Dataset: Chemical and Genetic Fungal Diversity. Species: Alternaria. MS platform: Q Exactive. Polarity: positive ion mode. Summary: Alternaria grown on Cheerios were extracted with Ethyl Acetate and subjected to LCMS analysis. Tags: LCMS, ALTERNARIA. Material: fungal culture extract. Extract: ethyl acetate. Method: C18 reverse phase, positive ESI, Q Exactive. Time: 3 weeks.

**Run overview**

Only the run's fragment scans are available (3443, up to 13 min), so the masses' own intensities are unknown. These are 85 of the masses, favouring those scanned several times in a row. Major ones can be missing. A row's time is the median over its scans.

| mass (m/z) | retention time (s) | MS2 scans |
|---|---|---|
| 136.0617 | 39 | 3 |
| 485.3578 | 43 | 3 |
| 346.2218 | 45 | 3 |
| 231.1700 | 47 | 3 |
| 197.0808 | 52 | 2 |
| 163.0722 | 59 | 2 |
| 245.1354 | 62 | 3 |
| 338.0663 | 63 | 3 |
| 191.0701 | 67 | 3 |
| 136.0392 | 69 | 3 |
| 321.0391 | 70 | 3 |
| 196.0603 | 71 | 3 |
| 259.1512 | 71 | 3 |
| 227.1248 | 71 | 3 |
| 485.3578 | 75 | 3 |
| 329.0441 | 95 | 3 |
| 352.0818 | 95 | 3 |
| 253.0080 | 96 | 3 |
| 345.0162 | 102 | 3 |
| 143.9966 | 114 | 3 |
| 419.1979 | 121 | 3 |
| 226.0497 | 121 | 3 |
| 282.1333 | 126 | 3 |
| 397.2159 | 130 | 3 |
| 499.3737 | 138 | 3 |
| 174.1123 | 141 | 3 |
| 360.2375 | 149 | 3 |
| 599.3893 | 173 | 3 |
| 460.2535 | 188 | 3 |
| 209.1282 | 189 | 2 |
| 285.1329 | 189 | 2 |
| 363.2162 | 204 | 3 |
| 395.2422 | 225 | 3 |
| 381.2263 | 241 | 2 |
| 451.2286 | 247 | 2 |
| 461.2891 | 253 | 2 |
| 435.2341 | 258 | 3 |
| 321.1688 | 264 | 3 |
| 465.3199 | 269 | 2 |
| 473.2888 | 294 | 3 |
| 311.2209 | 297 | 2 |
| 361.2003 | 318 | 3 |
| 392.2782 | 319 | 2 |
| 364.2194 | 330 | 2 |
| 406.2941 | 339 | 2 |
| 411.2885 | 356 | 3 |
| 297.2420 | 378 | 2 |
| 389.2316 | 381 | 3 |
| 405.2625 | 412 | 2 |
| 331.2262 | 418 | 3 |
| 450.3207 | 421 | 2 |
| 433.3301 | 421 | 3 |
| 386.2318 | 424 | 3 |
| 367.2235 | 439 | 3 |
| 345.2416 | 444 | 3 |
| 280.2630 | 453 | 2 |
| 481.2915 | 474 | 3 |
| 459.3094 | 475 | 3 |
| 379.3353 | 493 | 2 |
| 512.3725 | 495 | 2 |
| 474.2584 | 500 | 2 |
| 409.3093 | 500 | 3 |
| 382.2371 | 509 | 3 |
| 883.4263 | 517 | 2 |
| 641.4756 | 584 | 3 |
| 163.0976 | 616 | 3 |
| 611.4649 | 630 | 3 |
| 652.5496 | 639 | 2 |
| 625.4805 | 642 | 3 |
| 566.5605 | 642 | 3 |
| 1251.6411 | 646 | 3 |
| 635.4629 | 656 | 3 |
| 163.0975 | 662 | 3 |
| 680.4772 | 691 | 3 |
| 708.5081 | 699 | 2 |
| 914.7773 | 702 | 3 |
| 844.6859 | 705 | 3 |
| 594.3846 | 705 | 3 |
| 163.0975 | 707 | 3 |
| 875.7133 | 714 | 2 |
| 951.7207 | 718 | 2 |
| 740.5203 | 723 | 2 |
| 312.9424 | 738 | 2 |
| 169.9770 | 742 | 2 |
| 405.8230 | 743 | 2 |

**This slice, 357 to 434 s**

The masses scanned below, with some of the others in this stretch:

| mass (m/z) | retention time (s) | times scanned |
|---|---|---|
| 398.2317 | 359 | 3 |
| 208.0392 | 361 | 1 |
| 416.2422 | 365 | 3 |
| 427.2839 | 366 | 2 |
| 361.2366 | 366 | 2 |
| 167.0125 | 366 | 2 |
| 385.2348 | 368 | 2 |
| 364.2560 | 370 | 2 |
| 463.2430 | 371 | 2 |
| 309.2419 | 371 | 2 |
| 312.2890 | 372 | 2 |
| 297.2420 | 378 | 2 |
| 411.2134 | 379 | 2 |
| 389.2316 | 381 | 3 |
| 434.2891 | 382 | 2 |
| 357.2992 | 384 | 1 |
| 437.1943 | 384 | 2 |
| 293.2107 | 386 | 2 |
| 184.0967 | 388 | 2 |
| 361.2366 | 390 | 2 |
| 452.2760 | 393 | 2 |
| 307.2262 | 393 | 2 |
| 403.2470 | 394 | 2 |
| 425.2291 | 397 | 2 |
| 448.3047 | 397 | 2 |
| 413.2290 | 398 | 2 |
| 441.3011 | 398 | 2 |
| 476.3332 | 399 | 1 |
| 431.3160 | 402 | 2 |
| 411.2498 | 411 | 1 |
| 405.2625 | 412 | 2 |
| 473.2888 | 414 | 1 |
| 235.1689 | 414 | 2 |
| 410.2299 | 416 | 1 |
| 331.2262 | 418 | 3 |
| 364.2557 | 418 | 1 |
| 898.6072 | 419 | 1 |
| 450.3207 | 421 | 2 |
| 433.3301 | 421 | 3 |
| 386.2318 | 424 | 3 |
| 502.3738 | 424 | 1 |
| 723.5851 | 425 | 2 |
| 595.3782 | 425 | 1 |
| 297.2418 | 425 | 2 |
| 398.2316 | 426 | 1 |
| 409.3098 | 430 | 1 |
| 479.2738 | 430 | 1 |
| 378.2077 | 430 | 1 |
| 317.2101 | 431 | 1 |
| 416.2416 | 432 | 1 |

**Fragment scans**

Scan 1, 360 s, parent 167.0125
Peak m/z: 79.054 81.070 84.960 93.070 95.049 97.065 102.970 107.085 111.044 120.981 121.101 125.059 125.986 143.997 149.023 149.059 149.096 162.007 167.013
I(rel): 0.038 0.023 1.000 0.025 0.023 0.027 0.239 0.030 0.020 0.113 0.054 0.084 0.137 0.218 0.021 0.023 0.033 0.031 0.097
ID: Likely inorganic or metal-containing ion. Confidence 0.80.

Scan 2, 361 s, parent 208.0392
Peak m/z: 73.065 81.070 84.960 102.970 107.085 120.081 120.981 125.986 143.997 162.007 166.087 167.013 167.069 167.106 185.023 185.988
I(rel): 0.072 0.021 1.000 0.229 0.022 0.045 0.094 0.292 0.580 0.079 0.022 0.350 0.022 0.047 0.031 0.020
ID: Likely calcium adduct ion: CaC7H10N3O2+. This scan alone may not settle the call. Confidence 0.79.

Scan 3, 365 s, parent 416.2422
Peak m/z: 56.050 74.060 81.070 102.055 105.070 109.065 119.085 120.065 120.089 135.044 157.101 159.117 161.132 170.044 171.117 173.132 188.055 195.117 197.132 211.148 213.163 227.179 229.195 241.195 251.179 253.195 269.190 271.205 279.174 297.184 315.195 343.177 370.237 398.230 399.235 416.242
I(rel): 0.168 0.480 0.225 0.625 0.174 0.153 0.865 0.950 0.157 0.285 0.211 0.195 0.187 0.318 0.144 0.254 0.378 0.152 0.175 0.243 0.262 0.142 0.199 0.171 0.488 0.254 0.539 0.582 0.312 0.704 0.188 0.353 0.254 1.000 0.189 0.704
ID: C24H34NO5+; most likely C24H33NO5 as [M+H]+. No structure assigned. Confidence 0.79.
Annotated peaks: 56.050: C3H6N+; 74.060: C3H8NO+; 81.070: C6H9+; 102.055: C4H8NO2+; 105.070: C8H9+; 109.065: C7H9O+; 119.085: C9H11+; 120.065: C4H10NO3+; 135.044: C8H7O2+; 157.101: C12H13+; 159.117: C12H15+; 161.132: C12H17+; 170.044: C7H8NO4+; 171.117: C13H15+; 173.132: C13H17+; 188.055: C7H10NO5+; 195.117: C15H15+; 197.132: C15H17+; 211.148: C16H19+; 213.163: C16H21+; 227.179: C17H23+; 229.195: C17H25+; 241.195: C18H25+; 251.179: C19H23+; 253.195: C19H25+; 269.190: C19H25O+; 271.205: C19H27O+; 279.174: C20H23O+; 297.184: C20H25O2+; 315.195: C20H27O3+; 343.177: C20H25NO4+•; 370.237: C23H32NO3+; 416.242: C24H34NO5+ precursor

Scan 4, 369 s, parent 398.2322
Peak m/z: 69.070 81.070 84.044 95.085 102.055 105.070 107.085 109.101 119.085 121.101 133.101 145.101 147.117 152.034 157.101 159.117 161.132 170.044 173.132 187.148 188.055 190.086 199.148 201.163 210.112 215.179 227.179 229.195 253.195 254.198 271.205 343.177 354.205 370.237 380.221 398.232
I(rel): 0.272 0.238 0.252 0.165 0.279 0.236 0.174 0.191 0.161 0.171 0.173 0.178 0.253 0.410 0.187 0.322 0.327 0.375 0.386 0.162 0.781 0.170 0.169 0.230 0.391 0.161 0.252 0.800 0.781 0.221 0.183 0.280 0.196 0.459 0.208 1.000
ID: C24H32NO4+; most likely C24H31NO4 as [M+H]+. No structure assigned. Confidence 0.88. Class: Pyrrolines.
Annotated peaks: 69.070: C5H9+; 81.070: C6H9+; 84.044: C4H6NO+; 95.085: C7H11+; 102.055: C4H8NO2+; 105.070: C8H9+; 107.085: C8H11+; 109.101: C8H13+; 119.085: C9H11+; 133.101: C10H13+; 145.101: C11H13+; 147.117: C11H15+; 152.034: C7H6NO3+; 157.101: C12H13+; 159.117: C12H15+; 161.132: C12H17+; 170.044: C7H8NO4+; 173.132: C13H17+; 187.148: C14H19+; 190.086: C11H12NO2+; 199.148: C15H19+; 201.163: C15H21+; 210.112: C11H16NO3+; 215.179: C16H23+; 227.179: C17H23+; 229.195: C17H25+; 253.195: C19H25+; 271.205: C19H27O+; 343.177: C20H25NO4+•; 354.205: C22H28NO3+; 370.237: C23H32NO3+; 380.221: C24H30NO3+; 398.232: C24H32NO4+ precursor
Candidates for C24H31NO4 [M+H]+, with the chance of each: Altercrasin E, CC=CC1C=C2C=CC3CC(C)CCC3C2(C)C(=O)C12C(=O)NC(C(C)O)C2=O (0.15); CC=CC=CC1C=CC2CC(C)C=CC2C1(C)C(O)=C1C(=O)NC(C(C)O)C1=O (in silico) (0.10); not listed (0.75)

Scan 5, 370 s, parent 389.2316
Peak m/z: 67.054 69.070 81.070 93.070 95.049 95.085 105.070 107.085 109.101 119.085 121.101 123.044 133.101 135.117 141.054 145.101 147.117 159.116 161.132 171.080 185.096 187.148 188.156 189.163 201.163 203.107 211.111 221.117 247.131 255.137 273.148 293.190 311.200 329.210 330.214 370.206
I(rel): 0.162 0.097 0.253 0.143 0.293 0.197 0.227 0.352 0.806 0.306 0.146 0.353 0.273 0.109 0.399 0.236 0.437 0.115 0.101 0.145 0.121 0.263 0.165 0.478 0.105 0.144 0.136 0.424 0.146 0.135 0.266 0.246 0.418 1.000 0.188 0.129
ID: C23H33O5+; most likely C23H32O5 as [M+H]+. No structure assigned. Confidence 0.88. Class: Prenol lipids.
Annotated peaks: 67.054: C5H7+; 69.070: C5H9+; 81.070: C6H9+; 93.070: C7H9+; 95.049: C6H7O+; 95.085: C7H11+; 105.070: C8H9+; 107.085: C8H11+; 109.101: C8H13+; 119.085: C9H11+; 123.044: C7H7O2+; 133.101: C10H13+; 135.117: C10H15+; 141.054: C7H9O3+; 145.101: C11H13+; 147.117: C11H15+; 159.116: C12H15+; 161.132: C12H17+; 171.080: C12H11O+; 185.096: C13H13O+; 187.148: C14H19+; 188.156: C14H20+•; 189.163: C14H21+; 201.163: C15H21+; 203.107: C13H15O2+; 211.111: C15H15O+; 221.117: C13H17O3+; 255.137: C17H19O2+; 273.148: C17H21O3+; 293.190: C21H25O+; 311.200: C21H27O2+; 329.210: C21H29O3+
Candidates for C23H32O5 [M+H]+, with the chance of each: Tricycloalternarene b, CC(=O)OCC(C)=CCCC(C)C1=CCC2(C)OC3=C(CC12)C(=O)C(O)CC3 (0.11); CC(=O)OC(C)(C)C=CCC(C)C1=CCC2(C)OC3=C(CC12)C(=O)C(O)CC3 (in silico) (0.04); CC(=O)OCC(C)=CCCC(C)C1=CCC2(C)OC3=C(CC12)C(=O)CCC3O (in silico) (0.04); not listed (0.81)

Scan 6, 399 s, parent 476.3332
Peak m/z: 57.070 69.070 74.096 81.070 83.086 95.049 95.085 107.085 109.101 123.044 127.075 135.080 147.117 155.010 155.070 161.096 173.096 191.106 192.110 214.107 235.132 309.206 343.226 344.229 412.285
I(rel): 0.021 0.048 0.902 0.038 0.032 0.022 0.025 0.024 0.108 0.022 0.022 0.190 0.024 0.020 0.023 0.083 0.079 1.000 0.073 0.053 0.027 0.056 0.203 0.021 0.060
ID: Best ion formula, uncertain: C26H47NNaO5+. Another ion of the same compound would help confirm this. Confidence 0.82.
Annotated peaks: 69.070: C5H9+; 74.096: C4H12N+; 109.101: C8H13+; 135.080: C9H11O+; 161.096: C11H13O+; 173.096: C12H13O+; 191.106: C12H15O2+; 214.107: C10H16NO4+; 309.206: C18H29O4+

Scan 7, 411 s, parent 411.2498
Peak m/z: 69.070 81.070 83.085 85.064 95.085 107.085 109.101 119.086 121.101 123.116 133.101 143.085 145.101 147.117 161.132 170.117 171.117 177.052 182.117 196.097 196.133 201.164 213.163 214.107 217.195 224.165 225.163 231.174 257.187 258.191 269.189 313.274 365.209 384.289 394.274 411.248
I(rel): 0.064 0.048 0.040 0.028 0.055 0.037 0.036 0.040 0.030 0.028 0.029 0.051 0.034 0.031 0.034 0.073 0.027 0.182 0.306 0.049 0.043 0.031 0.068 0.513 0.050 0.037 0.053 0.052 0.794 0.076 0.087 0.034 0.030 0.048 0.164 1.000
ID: Best ion formula, uncertain: C19H40O7P+. This scan alone may not settle the call.

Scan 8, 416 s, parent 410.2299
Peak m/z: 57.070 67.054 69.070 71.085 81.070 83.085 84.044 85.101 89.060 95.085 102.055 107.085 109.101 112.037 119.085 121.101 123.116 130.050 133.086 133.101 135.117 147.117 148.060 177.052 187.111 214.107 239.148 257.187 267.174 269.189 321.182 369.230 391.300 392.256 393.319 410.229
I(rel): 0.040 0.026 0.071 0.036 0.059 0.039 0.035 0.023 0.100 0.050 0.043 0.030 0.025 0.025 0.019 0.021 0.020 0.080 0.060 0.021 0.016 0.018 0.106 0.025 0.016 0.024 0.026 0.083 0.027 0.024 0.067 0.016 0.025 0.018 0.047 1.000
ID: C23H33NNaO4+; most likely C23H33NO4 as [M+Na]+. No structure assigned. This scan alone may not settle the call. Confidence 0.83.
Annotated peaks: 57.070: C4H9+; 67.054: C5H7+; 69.070: C5H9+; 71.085: C5H11+; 81.070: C6H9+; 83.085: C6H11+; 84.044: C4H6NO+; 85.101: C6H13+; 95.085: C7H11+; 102.055: C4H8NO2+; 107.085: C8H11+; 109.101: C8H13+; 112.037: C3H7NNaO2+; 119.085: C9H11+; 123.116: C9H15+; 130.050: C5H8NO3+; 133.101: C10H13+; 135.117: C10H15+; 147.117: C11H15+; 148.060: C5H10NO4+; 177.052: C8H10NaO3+; 187.111: C13H15O+; 214.107: C10H16NO4+; 257.187: C16H26NaO+; 267.174: C19H23O+; 269.189: C19H25O+; 321.182: C20H26NaO2+; 369.230: C23H31NO3+•; 410.229: C23H33NNaO4+ precursor

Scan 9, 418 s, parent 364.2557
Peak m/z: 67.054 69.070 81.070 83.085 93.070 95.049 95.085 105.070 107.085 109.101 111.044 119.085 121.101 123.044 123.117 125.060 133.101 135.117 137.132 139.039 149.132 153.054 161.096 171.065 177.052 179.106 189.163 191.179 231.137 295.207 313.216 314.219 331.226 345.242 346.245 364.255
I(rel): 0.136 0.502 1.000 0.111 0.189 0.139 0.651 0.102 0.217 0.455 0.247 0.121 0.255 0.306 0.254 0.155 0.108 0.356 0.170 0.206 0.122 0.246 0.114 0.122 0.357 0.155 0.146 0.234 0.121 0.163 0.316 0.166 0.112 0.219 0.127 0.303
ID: C22H35O4+; most likely C22H34O4 as [M+H]+. No structure assigned. What was isolated is the M+1 isotope of that ion. Confidence 0.72.

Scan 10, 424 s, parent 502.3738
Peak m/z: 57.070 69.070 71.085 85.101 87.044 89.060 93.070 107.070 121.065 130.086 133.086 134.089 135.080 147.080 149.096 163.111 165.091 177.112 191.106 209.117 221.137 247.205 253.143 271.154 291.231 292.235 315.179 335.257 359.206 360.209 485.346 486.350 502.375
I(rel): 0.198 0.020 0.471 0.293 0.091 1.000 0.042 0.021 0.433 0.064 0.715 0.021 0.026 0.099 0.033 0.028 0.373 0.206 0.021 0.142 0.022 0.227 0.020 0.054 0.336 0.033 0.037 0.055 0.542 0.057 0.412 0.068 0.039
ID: C27H52NO7+; most likely C27H48O7 as [M+NH4]+. No structure assigned. Confidence 0.98. Class: Benzene and substituted derivatives.
Annotated peaks: 57.070: C4H9+; 71.085: C5H11+; 85.101: C6H13+; 87.044: C4H7O2+; 93.070: C7H9+; 121.065: C8H9O+; 147.080: C10H11O+; 165.091: C10H13O2+; 209.117: C12H17O3+; 247.205: C17H27O+; 271.154: C14H23O5+; 359.206: C18H31O7+; 485.346: C27H49O7+; 502.375: C27H52NO7+ precursor
Candidates for C27H48O7 [M+NH4]+, with the chance of each: CCCCCCC(C)(C)c1ccc(OCCOCCOCCOCCOCCOCCO)cc1 (0.21); CCCCCCCCCc1ccc(OCCOCCOCCOCCOCCOCCO)cc1 (0.14); not listed (0.65)

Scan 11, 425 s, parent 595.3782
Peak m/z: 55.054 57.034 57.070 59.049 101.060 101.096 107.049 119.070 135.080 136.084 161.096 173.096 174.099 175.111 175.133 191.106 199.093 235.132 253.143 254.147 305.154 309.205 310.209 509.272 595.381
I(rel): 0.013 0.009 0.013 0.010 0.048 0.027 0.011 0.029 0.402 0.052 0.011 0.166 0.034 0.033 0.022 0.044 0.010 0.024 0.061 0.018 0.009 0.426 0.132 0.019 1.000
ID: Best ion formula, uncertain: C31H56NaO9+. Confidence 0.61.
Annotated peaks: 101.060: C5H9O2+; 101.096: C6H13O+; 119.070: C5H11O3+; 135.080: C9H11O+; 173.096: C12H13O+; 175.111: C12H15O+; 175.133: C9H19O3+; 191.106: C12H15O2+; 235.132: C14H19O3+; 253.143: C14H21O4+; 309.205: C18H29O4+; 509.272: C25H42NaO9+; 595.381: C31H56NaO9+ precursor

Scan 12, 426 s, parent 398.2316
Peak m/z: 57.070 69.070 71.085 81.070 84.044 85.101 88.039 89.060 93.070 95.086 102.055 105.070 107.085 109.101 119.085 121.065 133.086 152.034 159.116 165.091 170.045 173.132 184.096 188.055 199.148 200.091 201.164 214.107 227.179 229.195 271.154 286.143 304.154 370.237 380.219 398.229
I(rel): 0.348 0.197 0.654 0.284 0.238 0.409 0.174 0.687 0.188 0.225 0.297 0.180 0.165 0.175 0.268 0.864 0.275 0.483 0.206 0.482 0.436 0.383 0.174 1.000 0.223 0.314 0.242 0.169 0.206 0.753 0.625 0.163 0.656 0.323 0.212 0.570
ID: Precursor loses CO to 370.237. Small ions: 173.132 C13H17+, 170.045 C7H8NO4+, 165.091 C10H13O2+, 159.116 C12H15+, 133.086 C6H13O3+, 121.065 C8H9O+, 119.085 C9H11+, 109.101 C8H13+, 107.085 C8H11+, 105.070 C8H9+, 102.055 C4H8NO2+, 95.086 C7H11+, 93.070 C7H9+, 89.060 C4H9O2+, 88.039 C3H6NO2+, 85.101 C6H13+, 84.044 C4H6NO+, 81.070 C6H9+, 71.085 C5H11+, 69.070 C5H9+, 57.070 C4H9+. No formula scored well. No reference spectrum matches.

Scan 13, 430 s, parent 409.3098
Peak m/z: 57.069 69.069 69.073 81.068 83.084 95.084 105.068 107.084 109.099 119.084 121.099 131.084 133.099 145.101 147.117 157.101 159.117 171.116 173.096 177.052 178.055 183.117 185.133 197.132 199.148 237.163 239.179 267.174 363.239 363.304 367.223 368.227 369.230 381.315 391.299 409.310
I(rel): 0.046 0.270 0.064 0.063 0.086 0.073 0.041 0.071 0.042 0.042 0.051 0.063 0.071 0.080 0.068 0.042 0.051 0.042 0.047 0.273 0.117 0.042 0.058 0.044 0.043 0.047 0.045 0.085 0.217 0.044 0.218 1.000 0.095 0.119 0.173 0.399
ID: The ion is C28H41O2+. This scan alone may not settle the call. Much of the strong signal is not assigned to this ion.

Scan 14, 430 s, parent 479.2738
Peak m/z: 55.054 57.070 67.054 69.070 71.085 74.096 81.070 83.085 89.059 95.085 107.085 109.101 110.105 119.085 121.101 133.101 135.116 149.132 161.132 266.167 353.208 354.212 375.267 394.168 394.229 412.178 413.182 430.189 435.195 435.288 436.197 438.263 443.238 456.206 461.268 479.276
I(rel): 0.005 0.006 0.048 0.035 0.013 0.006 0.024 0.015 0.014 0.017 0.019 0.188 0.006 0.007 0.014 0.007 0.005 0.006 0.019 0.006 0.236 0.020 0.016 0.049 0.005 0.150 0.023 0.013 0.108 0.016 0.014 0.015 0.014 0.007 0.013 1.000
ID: Best ion formula, uncertain: C28H40NaO5+. This scan alone may not settle the call. Confidence 0.59.
Annotated peaks: 67.054: C5H7+; 69.070: C5H9+; 71.085: C5H11+; 81.070: C6H9+; 83.085: C6H11+; 95.085: C7H11+; 107.085: C8H11+; 109.101: C8H13+; 161.132: C12H17+; 353.208: C21H30NaO3+; 375.267: C27H35O+; 479.276: C28H40NaO5+ precursor

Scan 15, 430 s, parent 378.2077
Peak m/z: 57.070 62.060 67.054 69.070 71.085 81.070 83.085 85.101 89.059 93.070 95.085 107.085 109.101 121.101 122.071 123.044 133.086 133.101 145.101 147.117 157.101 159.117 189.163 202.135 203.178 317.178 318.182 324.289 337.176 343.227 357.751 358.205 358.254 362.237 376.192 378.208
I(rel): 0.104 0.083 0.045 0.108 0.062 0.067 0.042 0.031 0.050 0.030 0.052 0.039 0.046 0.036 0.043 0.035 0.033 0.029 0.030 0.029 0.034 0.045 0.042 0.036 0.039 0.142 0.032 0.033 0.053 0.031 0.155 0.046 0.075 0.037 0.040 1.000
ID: Small ions: 159.117 C12H15+, 157.101 C12H13+, 147.117 C11H15+, 145.101 C11H13+, 133.101 C10H13+, 133.086 C6H13O3+, 123.044 C7H7O2+, 122.071 C6H8N3+, 109.101 C8H13+, 107.085 C8H11+, 95.085 C7H11+, 93.070 C7H9+, 89.059 C4H9O2+, 85.101 C6H13+, 83.085 C6H11+, 81.070 C6H9+, 71.085 C5H11+, 69.070 C5H9+, 67.054 C5H7+, 62.060 C2H8NO+, 57.070 C4H9+. No formula scored well. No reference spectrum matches.

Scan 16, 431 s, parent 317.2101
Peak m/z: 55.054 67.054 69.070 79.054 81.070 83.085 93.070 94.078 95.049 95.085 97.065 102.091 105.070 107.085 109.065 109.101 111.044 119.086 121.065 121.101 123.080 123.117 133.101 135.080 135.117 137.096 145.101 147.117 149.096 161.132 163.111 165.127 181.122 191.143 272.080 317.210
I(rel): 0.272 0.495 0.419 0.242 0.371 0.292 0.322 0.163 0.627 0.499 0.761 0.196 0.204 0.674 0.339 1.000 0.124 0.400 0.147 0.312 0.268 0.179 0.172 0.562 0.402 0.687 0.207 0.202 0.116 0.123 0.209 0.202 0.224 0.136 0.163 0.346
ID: C20H29O3+; most likely C20H28O3 as [M+H]+. No structure assigned. Confidence 0.85.
Annotated peaks: 55.054: C4H7+; 67.054: C5H7+; 69.070: C5H9+; 79.054: C6H7+; 81.070: C6H9+; 83.085: C6H11+; 93.070: C7H9+; 95.049: C6H7O+; 95.085: C7H11+; 97.065: C6H9O+; 105.070: C8H9+; 107.085: C8H11+; 109.065: C7H9O+; 109.101: C8H13+; 111.044: C6H7O2+; 119.086: C9H11+; 121.065: C8H9O+; 123.080: C8H11O+; 123.117: C9H15+; 133.101: C10H13+; 135.080: C9H11O+; 135.117: C10H15+; 137.096: C9H13O+; 145.101: C11H13+; 147.117: C11H15+; 149.096: C10H13O+; 161.132: C12H17+; 163.111: C11H15O+; 165.127: C11H17O+; 181.122: C11H17O2+; 191.143: C13H19O+; 317.210: C20H29O3+ precursor
Candidates for C20H28O3 [M+H]+, with the chance of each: hydroxyretinoate, CC(C=CC1=C(C)C(O)CCC1(C)C)=CC=CC(C)=CC(=O)O (0.16); Hardwickic acid, CC1CCC2(C)C(C(=O)O)=CCCC2C1(C)CCc1ccoc1 (0.10); 5,6-epoxyretinoate, CC(C=CC12OC1(C)CCCC2(C)C)=CC=CC(C)=CC(=O)O (0.09); CC1CCC2(C)C(C=O)=CCCC2C1(C)CCC1=COC(=O)C1 (0.04); CC(C=CC=C(C)C1C=C2C(C)(C)CCCC2(C)OO1)=CC=O (0.04); not listed (0.57)

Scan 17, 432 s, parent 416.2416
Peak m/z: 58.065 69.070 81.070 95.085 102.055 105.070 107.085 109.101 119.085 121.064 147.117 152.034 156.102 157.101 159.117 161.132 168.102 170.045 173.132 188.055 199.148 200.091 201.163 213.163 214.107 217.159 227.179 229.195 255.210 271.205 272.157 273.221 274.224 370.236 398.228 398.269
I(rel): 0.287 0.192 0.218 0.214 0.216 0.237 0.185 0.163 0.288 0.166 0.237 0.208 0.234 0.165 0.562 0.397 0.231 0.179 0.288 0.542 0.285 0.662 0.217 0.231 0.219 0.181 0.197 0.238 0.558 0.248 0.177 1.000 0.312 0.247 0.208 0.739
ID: C24H34NO5+; most likely C24H33NO5 as [M+H]+. No structure assigned. Confidence 0.80.
Annotated peaks: 58.065: C3H8N+; 69.070: C5H9+; 81.070: C6H9+; 95.085: C7H11+; 102.055: C4H8NO2+; 105.070: C8H9+; 107.085: C8H11+; 109.101: C8H13+; 119.085: C9H11+; 121.064: C8H9O+; 147.117: C11H15+; 152.034: C7H6NO3+; 156.102: C8H14NO2+; 157.101: C12H13+; 159.117: C12H15+; 161.132: C12H17+; 168.102: C9H14NO2+; 170.045: C7H8NO4+; 173.132: C13H17+; 188.055: C7H10NO5+; 199.148: C15H19+; 200.091: C9H14NO4+; 201.163: C15H21+; 213.163: C16H21+; 214.107: C10H16NO4+; 217.159: C15H21O+; 227.179: C17H23+; 229.195: C17H25+; 255.210: C19H27+; 271.205: C19H27O+; 273.221: C19H29O+

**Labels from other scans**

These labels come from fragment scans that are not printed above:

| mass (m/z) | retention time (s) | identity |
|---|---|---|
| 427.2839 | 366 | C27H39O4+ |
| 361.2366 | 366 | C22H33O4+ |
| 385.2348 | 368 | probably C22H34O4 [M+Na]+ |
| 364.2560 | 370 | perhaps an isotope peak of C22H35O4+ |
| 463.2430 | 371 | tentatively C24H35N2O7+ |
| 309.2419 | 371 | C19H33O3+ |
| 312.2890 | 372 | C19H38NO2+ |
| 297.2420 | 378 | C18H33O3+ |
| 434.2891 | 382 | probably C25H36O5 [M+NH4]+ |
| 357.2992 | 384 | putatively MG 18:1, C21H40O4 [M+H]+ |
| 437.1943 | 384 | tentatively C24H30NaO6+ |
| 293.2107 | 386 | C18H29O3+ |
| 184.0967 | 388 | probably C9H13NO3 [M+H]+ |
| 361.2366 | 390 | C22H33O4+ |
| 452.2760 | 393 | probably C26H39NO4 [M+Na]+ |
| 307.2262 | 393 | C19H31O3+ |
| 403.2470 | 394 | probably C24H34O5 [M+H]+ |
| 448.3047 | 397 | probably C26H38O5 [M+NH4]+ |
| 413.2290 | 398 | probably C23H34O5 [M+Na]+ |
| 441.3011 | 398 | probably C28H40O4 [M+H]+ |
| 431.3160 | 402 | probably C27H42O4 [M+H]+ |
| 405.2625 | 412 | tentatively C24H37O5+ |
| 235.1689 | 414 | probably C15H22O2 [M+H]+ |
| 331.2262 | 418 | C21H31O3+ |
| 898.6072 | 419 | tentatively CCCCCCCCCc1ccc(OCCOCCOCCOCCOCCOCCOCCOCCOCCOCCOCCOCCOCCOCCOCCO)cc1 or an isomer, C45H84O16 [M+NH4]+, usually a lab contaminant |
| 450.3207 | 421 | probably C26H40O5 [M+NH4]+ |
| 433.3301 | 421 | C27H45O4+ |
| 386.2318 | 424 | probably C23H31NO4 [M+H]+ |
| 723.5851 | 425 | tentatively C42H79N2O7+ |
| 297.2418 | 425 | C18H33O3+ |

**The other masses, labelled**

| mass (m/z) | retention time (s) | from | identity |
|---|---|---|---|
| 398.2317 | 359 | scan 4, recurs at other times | probably C24H31NO4 [M+H]+ (perhaps background, or a peak's tail) |
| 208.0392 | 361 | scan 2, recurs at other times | probably a calcium adduct ion (perhaps background, or a peak's tail) |
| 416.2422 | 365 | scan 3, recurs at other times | probably C24H33NO5 [M+H]+ (perhaps background, or a peak's tail) |
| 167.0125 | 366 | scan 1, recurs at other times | probably an inorganic or metal-containing ion (perhaps background, or a peak's tail) |
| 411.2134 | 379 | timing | probably [M+Na]+ of the molecule that gives 389.2316 (C23H32O5) |
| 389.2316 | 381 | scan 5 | probably C23H32O5 [M+H]+ |
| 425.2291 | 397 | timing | probably [M+Na]+ of the molecule that gives 403.2470 (C24H34O5) |
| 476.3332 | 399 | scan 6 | tentatively C26H47NNaO5+ |
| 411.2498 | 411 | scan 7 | tentatively C19H40O7P+ |
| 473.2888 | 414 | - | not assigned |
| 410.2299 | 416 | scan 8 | probably C23H33NO4 [M+Na]+ |
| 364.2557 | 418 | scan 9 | perhaps an isotope peak of C22H35O4+ |
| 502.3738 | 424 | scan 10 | probably C27H48O7 [M+NH4]+ |
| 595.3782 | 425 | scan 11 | tentatively C31H56NaO9+ |
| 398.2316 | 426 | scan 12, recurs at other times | not assigned (perhaps background, or a peak's tail) |
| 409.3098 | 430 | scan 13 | probably C28H41O2+ (the spectrum may be mixed) |
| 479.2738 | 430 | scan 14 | tentatively C28H40NaO5+ |
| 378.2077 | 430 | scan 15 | not assigned |
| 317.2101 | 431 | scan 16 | probably C20H28O3 [M+H]+ |
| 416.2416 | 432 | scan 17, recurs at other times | probably C24H33NO5 [M+H]+ (perhaps background, or a peak's tail) |

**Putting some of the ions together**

- At 381 s, 2 masses probably come from one molecule, C23H32O5: 389.2316 [M+H]+ and 411.2134 [M+Na]+.
- At 394 s, 2 masses probably come from one molecule, C24H34O5: 403.2470 [M+H]+ and 425.2291 [M+Na]+.